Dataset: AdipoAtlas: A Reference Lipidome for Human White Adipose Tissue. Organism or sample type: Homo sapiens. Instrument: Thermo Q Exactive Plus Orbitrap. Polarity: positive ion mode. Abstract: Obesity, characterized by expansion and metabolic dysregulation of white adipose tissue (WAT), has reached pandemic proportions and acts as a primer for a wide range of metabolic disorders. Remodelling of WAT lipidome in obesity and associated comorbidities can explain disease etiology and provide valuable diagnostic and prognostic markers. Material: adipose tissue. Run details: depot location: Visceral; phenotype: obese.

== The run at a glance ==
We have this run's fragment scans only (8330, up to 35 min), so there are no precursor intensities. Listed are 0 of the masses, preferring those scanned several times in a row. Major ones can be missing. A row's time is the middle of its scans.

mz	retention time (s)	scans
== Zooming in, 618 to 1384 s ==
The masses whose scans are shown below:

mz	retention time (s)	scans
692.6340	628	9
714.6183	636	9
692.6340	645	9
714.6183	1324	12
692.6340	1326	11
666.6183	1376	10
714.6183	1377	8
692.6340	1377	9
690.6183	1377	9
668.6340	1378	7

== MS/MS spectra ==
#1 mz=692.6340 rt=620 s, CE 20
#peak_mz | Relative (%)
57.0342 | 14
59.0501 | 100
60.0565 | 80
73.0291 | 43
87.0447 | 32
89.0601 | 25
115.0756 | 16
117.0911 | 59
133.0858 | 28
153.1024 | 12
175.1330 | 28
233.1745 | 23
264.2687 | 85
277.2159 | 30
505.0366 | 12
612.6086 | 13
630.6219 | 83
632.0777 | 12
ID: Ion formula probably C47H82NO2+. A better scan would help confirm this.
Assigned peaks: 57.0342 = C3H5O+ | 59.0501 = C3H7O+ | 73.0291 = C3H5O2+ | 87.0447 = C4H7O2+ | 115.0756 = C6H11O2+ | 117.0911 = C6H13O2+ | 264.2687 = C18H34N+ | 277.2159 = C18H29O2+ | 612.6086 = C42H78NO+

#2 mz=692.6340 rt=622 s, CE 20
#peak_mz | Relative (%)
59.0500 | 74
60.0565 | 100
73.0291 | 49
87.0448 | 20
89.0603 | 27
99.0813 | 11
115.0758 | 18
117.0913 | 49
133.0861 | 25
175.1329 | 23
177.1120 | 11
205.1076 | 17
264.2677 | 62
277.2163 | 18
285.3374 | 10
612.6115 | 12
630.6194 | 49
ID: Ion formula probably C47H82NO2+. A better scan would help confirm this.
Assigned peaks: 59.0500 = C3H7O+ | 73.0291 = C3H5O2+ | 87.0448 = C4H7O2+ | 99.0813 = C6H11O+ | 115.0758 = C6H11O2+ | 117.0913 = C6H13O2+ | 264.2677 = C18H34N+ | 277.2163 = C18H29O2+ | 612.6115 = C42H78NO+

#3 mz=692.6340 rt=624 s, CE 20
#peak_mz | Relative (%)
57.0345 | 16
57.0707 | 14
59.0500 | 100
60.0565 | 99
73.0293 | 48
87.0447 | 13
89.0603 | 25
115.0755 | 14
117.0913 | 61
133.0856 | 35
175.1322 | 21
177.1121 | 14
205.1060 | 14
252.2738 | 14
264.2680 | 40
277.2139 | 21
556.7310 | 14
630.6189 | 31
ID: Ion formula probably C47H82NO2+. A better scan would help confirm this.
Assigned peaks: 57.0345 = C3H5O+ | 57.0707 = C4H9+ | 59.0500 = C3H7O+ | 73.0293 = C3H5O2+ | 87.0447 = C4H7O2+ | 115.0755 = C6H11O2+ | 117.0913 = C6H13O2+ | 264.2680 = C18H34N+ | 277.2139 = C18H29O2+

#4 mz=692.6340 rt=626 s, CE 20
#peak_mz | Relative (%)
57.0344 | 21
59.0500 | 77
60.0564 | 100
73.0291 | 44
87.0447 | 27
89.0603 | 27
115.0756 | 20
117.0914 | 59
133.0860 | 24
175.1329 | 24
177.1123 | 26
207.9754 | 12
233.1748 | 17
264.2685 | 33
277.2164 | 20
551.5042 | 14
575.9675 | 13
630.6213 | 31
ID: Ion formula probably C47H82NO2+. A better scan would help confirm this.
Assigned peaks: 57.0344 = C3H5O+ | 59.0500 = C3H7O+ | 73.0291 = C3H5O2+ | 87.0447 = C4H7O2+ | 115.0756 = C6H11O2+ | 117.0914 = C6H13O2+ | 264.2685 = C18H34N+ | 277.2164 = C18H29O2+

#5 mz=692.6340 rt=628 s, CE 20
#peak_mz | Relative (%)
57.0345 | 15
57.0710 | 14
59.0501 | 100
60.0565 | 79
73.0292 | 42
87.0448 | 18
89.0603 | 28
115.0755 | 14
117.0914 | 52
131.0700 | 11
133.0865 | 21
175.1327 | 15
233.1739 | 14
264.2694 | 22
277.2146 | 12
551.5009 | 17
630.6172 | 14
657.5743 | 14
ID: Ion formula probably C47H82NO2+. A better scan would help confirm this.
Assigned peaks: 57.0345 = C3H5O+ | 57.0710 = C4H9+ | 59.0501 = C3H7O+ | 73.0292 = C3H5O2+ | 87.0448 = C4H7O2+ | 115.0755 = C6H11O2+ | 117.0914 = C6H13O2+ | 264.2694 = C18H34N+ | 277.2146 = C18H29O2+

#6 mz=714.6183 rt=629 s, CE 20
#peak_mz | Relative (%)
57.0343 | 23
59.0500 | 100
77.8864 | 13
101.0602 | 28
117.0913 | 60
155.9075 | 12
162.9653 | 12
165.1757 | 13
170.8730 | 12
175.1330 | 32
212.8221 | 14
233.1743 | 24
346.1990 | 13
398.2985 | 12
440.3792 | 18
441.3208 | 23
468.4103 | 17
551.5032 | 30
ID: Ion formula probably C47H81NNaO2+. This ion alone may not settle the call.
Assigned peaks: 57.0343 = C3H5O+ | 59.0500 = C3H7O+ | 101.0602 = C5H9O2+ | 117.0913 = C6H13O2+

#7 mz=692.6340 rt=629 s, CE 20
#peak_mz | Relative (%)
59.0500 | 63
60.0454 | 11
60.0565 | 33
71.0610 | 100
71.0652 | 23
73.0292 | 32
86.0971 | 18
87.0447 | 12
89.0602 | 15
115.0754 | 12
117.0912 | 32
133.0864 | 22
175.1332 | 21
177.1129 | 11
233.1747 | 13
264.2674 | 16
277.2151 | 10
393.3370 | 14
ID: Ion formula probably C47H82NO2+. A better scan would help confirm this.
Assigned peaks: 59.0500 = C3H7O+ | 73.0292 = C3H5O2+ | 87.0447 = C4H7O2+ | 115.0754 = C6H11O2+ | 117.0912 = C6H13O2+ | 264.2674 = C18H34N+ | 277.2151 = C18H29O2+

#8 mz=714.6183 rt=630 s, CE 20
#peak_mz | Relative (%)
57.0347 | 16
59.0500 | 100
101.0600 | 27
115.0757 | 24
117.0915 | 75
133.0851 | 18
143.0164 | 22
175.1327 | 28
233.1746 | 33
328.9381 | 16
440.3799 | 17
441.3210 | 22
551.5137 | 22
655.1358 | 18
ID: Ion formula probably C47H81NNaO2+. This ion alone may not settle the call.
Assigned peaks: 57.0347 = C3H5O+ | 59.0500 = C3H7O+ | 101.0600 = C5H9O2+ | 115.0757 = C6H11O2+ | 117.0915 = C6H13O2+

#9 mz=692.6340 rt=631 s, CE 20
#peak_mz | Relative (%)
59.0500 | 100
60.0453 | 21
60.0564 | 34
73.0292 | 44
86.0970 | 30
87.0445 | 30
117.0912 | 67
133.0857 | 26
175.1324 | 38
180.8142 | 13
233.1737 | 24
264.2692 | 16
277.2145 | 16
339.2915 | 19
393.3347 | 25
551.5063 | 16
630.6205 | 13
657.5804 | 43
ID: Ion formula probably C47H82NO2+. A better scan would help confirm this.
Assigned peaks: 59.0500 = C3H7O+ | 73.0292 = C3H5O2+ | 87.0445 = C4H7O2+ | 117.0912 = C6H13O2+ | 264.2692 = C18H34N+ | 277.2145 = C18H29O2+

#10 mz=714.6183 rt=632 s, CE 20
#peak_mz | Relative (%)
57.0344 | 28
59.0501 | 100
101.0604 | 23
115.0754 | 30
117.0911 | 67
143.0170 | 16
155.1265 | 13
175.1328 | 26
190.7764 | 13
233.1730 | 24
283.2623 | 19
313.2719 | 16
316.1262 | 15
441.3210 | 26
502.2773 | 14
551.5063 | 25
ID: Ion formula probably C47H81NNaO2+. This ion alone may not settle the call.
Assigned peaks: 57.0344 = C3H5O+ | 59.0501 = C3H7O+ | 101.0604 = C5H9O2+ | 115.0754 = C6H11O2+ | 117.0911 = C6H13O2+ | 283.2623 = C18H35O2+

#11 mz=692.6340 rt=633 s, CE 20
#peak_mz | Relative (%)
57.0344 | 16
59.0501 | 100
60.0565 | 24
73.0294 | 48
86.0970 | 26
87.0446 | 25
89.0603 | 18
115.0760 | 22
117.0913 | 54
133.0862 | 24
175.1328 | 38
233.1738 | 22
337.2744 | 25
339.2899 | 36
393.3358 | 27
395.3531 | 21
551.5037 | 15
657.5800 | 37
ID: Ion formula probably C47H82NO2+. A better scan would help confirm this.
Assigned peaks: 57.0344 = C3H5O+ | 59.0501 = C3H7O+ | 73.0294 = C3H5O2+ | 87.0446 = C4H7O2+ | 115.0760 = C6H11O2+ | 117.0913 = C6H13O2+

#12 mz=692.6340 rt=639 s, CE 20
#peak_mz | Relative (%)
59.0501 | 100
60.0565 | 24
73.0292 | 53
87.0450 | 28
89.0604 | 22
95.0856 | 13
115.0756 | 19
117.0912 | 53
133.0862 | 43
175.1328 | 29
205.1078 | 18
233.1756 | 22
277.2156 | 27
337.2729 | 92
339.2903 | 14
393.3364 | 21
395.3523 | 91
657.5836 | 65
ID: Ion formula probably C47H82NO2+. A better scan would help confirm this.
Assigned peaks: 59.0501 = C3H7O+ | 73.0292 = C3H5O2+ | 87.0450 = C4H7O2+ | 95.0856 = C7H11+ | 115.0756 = C6H11O2+ | 117.0912 = C6H13O2+ | 277.2156 = C18H29O2+

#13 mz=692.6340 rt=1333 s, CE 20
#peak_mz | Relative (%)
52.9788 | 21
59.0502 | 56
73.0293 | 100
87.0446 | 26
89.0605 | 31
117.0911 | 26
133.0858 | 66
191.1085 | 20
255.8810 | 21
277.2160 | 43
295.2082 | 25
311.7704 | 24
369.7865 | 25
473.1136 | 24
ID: C47H82NO2+; most likely C47H78O2 as [M+NH4]+. No structure assigned.
Assigned peaks: 59.0502 = C3H7O+ | 73.0293 = C3H5O2+ | 87.0446 = C4H7O2+ | 117.0911 = C6H13O2+ | 191.1085 = C12H15O2+ | 277.2160 = C18H29O2+ | 295.2082 = C21H27O+

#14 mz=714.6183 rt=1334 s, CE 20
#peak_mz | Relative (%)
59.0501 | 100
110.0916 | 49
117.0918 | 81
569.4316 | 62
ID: Ion formula probably C47H81NNaO2+. This ion alone may not settle the call.
Assigned peaks: 59.0501 = C3H7O+ | 117.0918 = C6H13O2+

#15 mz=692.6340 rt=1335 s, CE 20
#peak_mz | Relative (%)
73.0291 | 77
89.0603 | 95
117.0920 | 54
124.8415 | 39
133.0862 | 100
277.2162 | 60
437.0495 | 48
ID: Ion formula probably C47H82NO2+. A better scan would help confirm this.
Assigned peaks: 73.0291 = C3H5O2+ | 117.0920 = C6H13O2+ | 277.2162 = C18H29O2+

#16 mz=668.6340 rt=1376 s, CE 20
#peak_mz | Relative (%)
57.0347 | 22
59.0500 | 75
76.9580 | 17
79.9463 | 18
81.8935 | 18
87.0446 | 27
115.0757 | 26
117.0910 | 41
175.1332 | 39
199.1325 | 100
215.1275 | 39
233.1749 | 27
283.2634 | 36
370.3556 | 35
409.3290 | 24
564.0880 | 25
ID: Ion formula probably C45H82NO2+. A better scan would help confirm this. Much of the strong signal is not assigned to this ion.

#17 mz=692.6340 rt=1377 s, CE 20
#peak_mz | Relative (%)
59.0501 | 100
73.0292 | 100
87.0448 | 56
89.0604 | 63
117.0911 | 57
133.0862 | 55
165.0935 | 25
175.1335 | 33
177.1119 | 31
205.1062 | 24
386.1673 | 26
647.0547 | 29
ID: Ion formula probably C47H82NO2+.
Possible structures for C47H78O2 [M+NH4]+ (probability): CCCCCC=CCC=CCC=CCCCCC(=O)OC1CCC2(C)C(=CCC3C2CCC2(C)C(C(C)CCC(CC)C(C)C)CCC32)C1: 6% | CCCCCC=CCC=CCC=CCC=CCCCC(=O)OC1CCC2(C)C(CCC3C2CCC2(C)C(C(C)CCCC(C)C)CCC32)C1: 5% | something else: 89%
Assigned peaks: 59.0501 = C3H7O+ | 73.0292 = C3H5O2+ | 87.0448 = C4H7O2+ | 117.0911 = C6H13O2+

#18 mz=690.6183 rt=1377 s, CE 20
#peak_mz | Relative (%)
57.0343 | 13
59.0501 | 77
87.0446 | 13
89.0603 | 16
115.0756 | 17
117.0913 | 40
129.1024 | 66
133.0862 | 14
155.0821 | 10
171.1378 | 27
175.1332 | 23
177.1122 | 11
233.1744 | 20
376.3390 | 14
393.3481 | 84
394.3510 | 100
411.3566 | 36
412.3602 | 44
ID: Ion formula probably C45H81NNaO2+. This ion alone may not settle the call.
Assigned peaks: 57.0343 = C3H5O+ | 59.0501 = C3H7O+ | 87.0446 = C4H7O2+ | 115.0756 = C6H11O2+ | 117.0913 = C6H13O2+ | 171.1378 = C10H19O2+ | 411.3566 = C27H48NaO+ | 412.3602 = C28H46NO+

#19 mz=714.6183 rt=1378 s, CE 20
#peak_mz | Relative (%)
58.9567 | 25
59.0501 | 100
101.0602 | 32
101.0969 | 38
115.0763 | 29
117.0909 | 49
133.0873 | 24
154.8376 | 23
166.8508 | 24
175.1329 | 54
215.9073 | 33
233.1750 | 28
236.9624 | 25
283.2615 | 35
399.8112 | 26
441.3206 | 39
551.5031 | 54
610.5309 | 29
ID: Ion formula probably C47H81NNaO2+. This ion alone may not settle the call.
Assigned peaks: 59.0501 = C3H7O+ | 101.0602 = C5H9O2+ | 101.0969 = C6H13O+ | 115.0763 = C6H11O2+ | 117.0909 = C6H13O2+ | 283.2615 = C18H35O2+

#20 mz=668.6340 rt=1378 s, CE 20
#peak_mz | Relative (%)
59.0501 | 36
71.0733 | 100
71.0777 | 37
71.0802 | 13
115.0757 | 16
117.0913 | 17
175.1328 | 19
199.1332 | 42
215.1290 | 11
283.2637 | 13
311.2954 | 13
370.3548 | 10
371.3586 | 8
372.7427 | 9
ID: Ion formula probably C45H82NO2+. A better scan would help confirm this.
Assigned peaks: 59.0501 = C3H7O+ | 115.0757 = C6H11O2+ | 117.0913 = C6H13O2+ | 283.2637 = C18H35O2+ | 311.2954 = C20H39O2+

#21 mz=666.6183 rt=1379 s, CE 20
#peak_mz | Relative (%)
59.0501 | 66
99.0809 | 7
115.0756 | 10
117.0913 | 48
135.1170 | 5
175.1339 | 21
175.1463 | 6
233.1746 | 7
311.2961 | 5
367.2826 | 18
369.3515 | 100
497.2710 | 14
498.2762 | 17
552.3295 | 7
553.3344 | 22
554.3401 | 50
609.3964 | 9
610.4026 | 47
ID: Composition C45H80NO2+; not identified further. Likely class: Steroids and steroid derivatives. A better scan would help confirm this.
Assigned peaks: 59.0501 = C3H7O+ | 99.0809 = C6H11O+ | 115.0756 = C6H11O2+ | 117.0913 = C6H13O2+ | 135.1170 = C10H15+ | 311.2961 = C20H39O2+ | 369.3515 = C27H45+

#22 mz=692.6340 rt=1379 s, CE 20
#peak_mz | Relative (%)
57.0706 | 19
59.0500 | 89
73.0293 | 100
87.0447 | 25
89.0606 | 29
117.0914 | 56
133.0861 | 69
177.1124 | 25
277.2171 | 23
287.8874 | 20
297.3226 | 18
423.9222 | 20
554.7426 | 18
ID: Ion formula probably C47H82NO2+.
Possible structures for C47H78O2 [M+NH4]+ (probability): CCCCCC=CCC=CCC=CCCCCC(=O)OC1CCC2(C)C(=CCC3C2CCC2(C)C(C(C)CCC(CC)C(C)C)CCC32)C1: 6% | CCCCCC=CCC=CCC=CCC=CCCCC(=O)OC1CCC2(C)C(CCC3C2CCC2(C)C(C(C)CCCC(C)C)CCC32)C1: 5% | something else: 89%
Assigned peaks: 57.0706 = C4H9+ | 59.0500 = C3H7O+ | 73.0293 = C3H5O2+ | 87.0447 = C4H7O2+ | 117.0914 = C6H13O2+ | 277.2171 = C18H29O2+

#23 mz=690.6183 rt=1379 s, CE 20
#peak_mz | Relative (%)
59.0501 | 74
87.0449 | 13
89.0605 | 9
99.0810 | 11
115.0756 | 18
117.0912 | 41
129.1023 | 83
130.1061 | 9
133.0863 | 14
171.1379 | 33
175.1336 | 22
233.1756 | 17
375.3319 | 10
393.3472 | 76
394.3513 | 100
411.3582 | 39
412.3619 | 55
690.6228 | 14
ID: Ion formula probably C45H81NNaO2+. This ion alone may not settle the call.
Assigned peaks: 59.0501 = C3H7O+ | 87.0449 = C4H7O2+ | 99.0810 = C6H11O+ | 115.0756 = C6H11O2+ | 117.0912 = C6H13O2+ | 171.1379 = C10H19O2+ | 690.6228 = C45H81NNaO2+ (precursor)

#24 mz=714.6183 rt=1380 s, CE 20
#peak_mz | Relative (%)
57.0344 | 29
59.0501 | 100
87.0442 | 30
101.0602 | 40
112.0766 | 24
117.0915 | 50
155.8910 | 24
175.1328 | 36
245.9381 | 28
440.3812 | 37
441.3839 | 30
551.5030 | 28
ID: Ion formula probably C47H81NNaO2+. This ion alone may not settle the call.
Assigned peaks: 57.0344 = C3H5O+ | 59.0501 = C3H7O+ | 87.0442 = C4H7O2+ | 101.0602 = C5H9O2+ | 112.0766 = C6H10NO+ | 117.0915 = C6H13O2+

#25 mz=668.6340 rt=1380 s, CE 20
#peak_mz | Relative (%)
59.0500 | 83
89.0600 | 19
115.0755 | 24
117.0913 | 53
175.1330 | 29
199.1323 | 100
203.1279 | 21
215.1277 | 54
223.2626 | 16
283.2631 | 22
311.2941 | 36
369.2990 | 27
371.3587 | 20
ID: Ion formula probably C45H82NO2+. A better scan would help confirm this.
Assigned peaks: 59.0500 = C3H7O+ | 115.0755 = C6H11O2+ | 117.0913 = C6H13O2+ | 283.2631 = C18H35O2+ | 311.2941 = C20H39O2+

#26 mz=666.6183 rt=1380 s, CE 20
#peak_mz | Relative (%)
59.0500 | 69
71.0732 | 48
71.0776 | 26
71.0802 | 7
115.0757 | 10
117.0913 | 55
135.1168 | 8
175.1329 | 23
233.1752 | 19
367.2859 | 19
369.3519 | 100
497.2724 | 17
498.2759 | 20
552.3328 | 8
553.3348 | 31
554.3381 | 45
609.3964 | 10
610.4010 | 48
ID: Ion formula probably C45H80NO2+. Likely class: Steroids and steroid derivatives.
Assigned peaks: 59.0500 = C3H7O+ | 115.0757 = C6H11O2+ | 117.0913 = C6H13O2+ | 135.1168 = C10H15+ | 369.3519 = C27H45+

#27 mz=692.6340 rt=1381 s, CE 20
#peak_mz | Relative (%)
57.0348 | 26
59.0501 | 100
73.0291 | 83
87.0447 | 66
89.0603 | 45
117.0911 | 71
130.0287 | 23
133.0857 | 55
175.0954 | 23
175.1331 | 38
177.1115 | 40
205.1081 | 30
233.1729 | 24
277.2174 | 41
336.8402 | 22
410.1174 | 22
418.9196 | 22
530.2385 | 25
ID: Ion formula probably C47H82NO2+.
Assigned peaks: 57.0348 = C3H5O+ | 59.0501 = C3H7O+ | 73.0291 = C3H5O2+ | 87.0447 = C4H7O2+ | 117.0911 = C6H13O2+ | 277.2174 = C18H29O2+

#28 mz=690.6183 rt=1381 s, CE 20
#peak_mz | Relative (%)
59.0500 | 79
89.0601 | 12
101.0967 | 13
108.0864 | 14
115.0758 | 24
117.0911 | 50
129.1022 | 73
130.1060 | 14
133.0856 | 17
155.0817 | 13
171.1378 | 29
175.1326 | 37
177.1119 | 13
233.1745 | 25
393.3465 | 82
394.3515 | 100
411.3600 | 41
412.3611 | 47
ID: Ion formula probably C45H81NNaO2+. This ion alone may not settle the call.
Assigned peaks: 59.0500 = C3H7O+ | 101.0967 = C6H13O+ | 115.0758 = C6H11O2+ | 117.0911 = C6H13O2+ | 171.1378 = C10H19O2+ | 412.3611 = C28H46NO+

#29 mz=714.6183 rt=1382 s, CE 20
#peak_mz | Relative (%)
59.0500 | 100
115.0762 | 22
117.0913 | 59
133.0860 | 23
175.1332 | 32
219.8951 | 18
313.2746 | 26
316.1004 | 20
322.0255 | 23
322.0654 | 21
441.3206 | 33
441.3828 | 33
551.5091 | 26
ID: Ion formula probably C47H81NNaO2+. This ion alone may not settle the call.
Assigned peaks: 59.0500 = C3H7O+ | 115.0762 = C6H11O2+ | 117.0913 = C6H13O2+

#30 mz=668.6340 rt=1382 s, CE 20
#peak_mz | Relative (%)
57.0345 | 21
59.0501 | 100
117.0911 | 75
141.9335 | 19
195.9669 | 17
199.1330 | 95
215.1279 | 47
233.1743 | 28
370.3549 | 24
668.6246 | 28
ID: Ion formula probably C45H82NO2+. A better scan would help confirm this. Much of the strong signal is not assigned to this ion.

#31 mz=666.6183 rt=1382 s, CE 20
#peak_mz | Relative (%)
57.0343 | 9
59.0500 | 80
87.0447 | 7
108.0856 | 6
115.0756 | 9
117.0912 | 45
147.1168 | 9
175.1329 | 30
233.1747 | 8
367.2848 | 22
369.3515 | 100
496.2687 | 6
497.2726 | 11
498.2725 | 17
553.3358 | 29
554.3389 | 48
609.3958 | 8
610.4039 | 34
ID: Composition C45H80NO2+; not identified further. Likely class: Steroids and steroid derivatives. A better scan would help confirm this.
Assigned peaks: 57.0343 = C3H5O+ | 59.0500 = C3H7O+ | 87.0447 = C4H7O2+ | 115.0756 = C6H11O2+ | 117.0912 = C6H13O2+ | 147.1168 = C11H15+ | 369.3515 = C27H45+

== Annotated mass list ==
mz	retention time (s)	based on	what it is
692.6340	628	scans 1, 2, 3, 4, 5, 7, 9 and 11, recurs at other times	tentatively C47H82NO2+ (perhaps background, or a peak's tail)
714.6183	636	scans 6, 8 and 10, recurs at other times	tentatively C47H81NNaO2+ (perhaps background, or a peak's tail)
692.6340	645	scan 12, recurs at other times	tentatively C47H82NO2+ (perhaps background, or a peak's tail)
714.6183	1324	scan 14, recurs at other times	tentatively C47H81NNaO2+ (perhaps background, or a peak's tail)
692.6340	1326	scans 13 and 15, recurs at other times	probably C47H78O2 [M+NH4]+ (perhaps background, or a peak's tail)
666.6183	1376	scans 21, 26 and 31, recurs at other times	probably C45H80NO2+ (perhaps background, or a peak's tail)
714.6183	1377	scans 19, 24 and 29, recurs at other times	tentatively C47H81NNaO2+ (perhaps background, or a peak's tail)
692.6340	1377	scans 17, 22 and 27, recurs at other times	tentatively C47H82NO2+ (perhaps background, or a peak's tail)
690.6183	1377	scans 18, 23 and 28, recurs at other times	tentatively C45H81NNaO2+ (perhaps background, or a peak's tail)
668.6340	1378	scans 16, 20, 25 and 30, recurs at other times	tentatively C45H82NO2+ (the spectrum may be mixed) (perhaps background, or a peak's tail)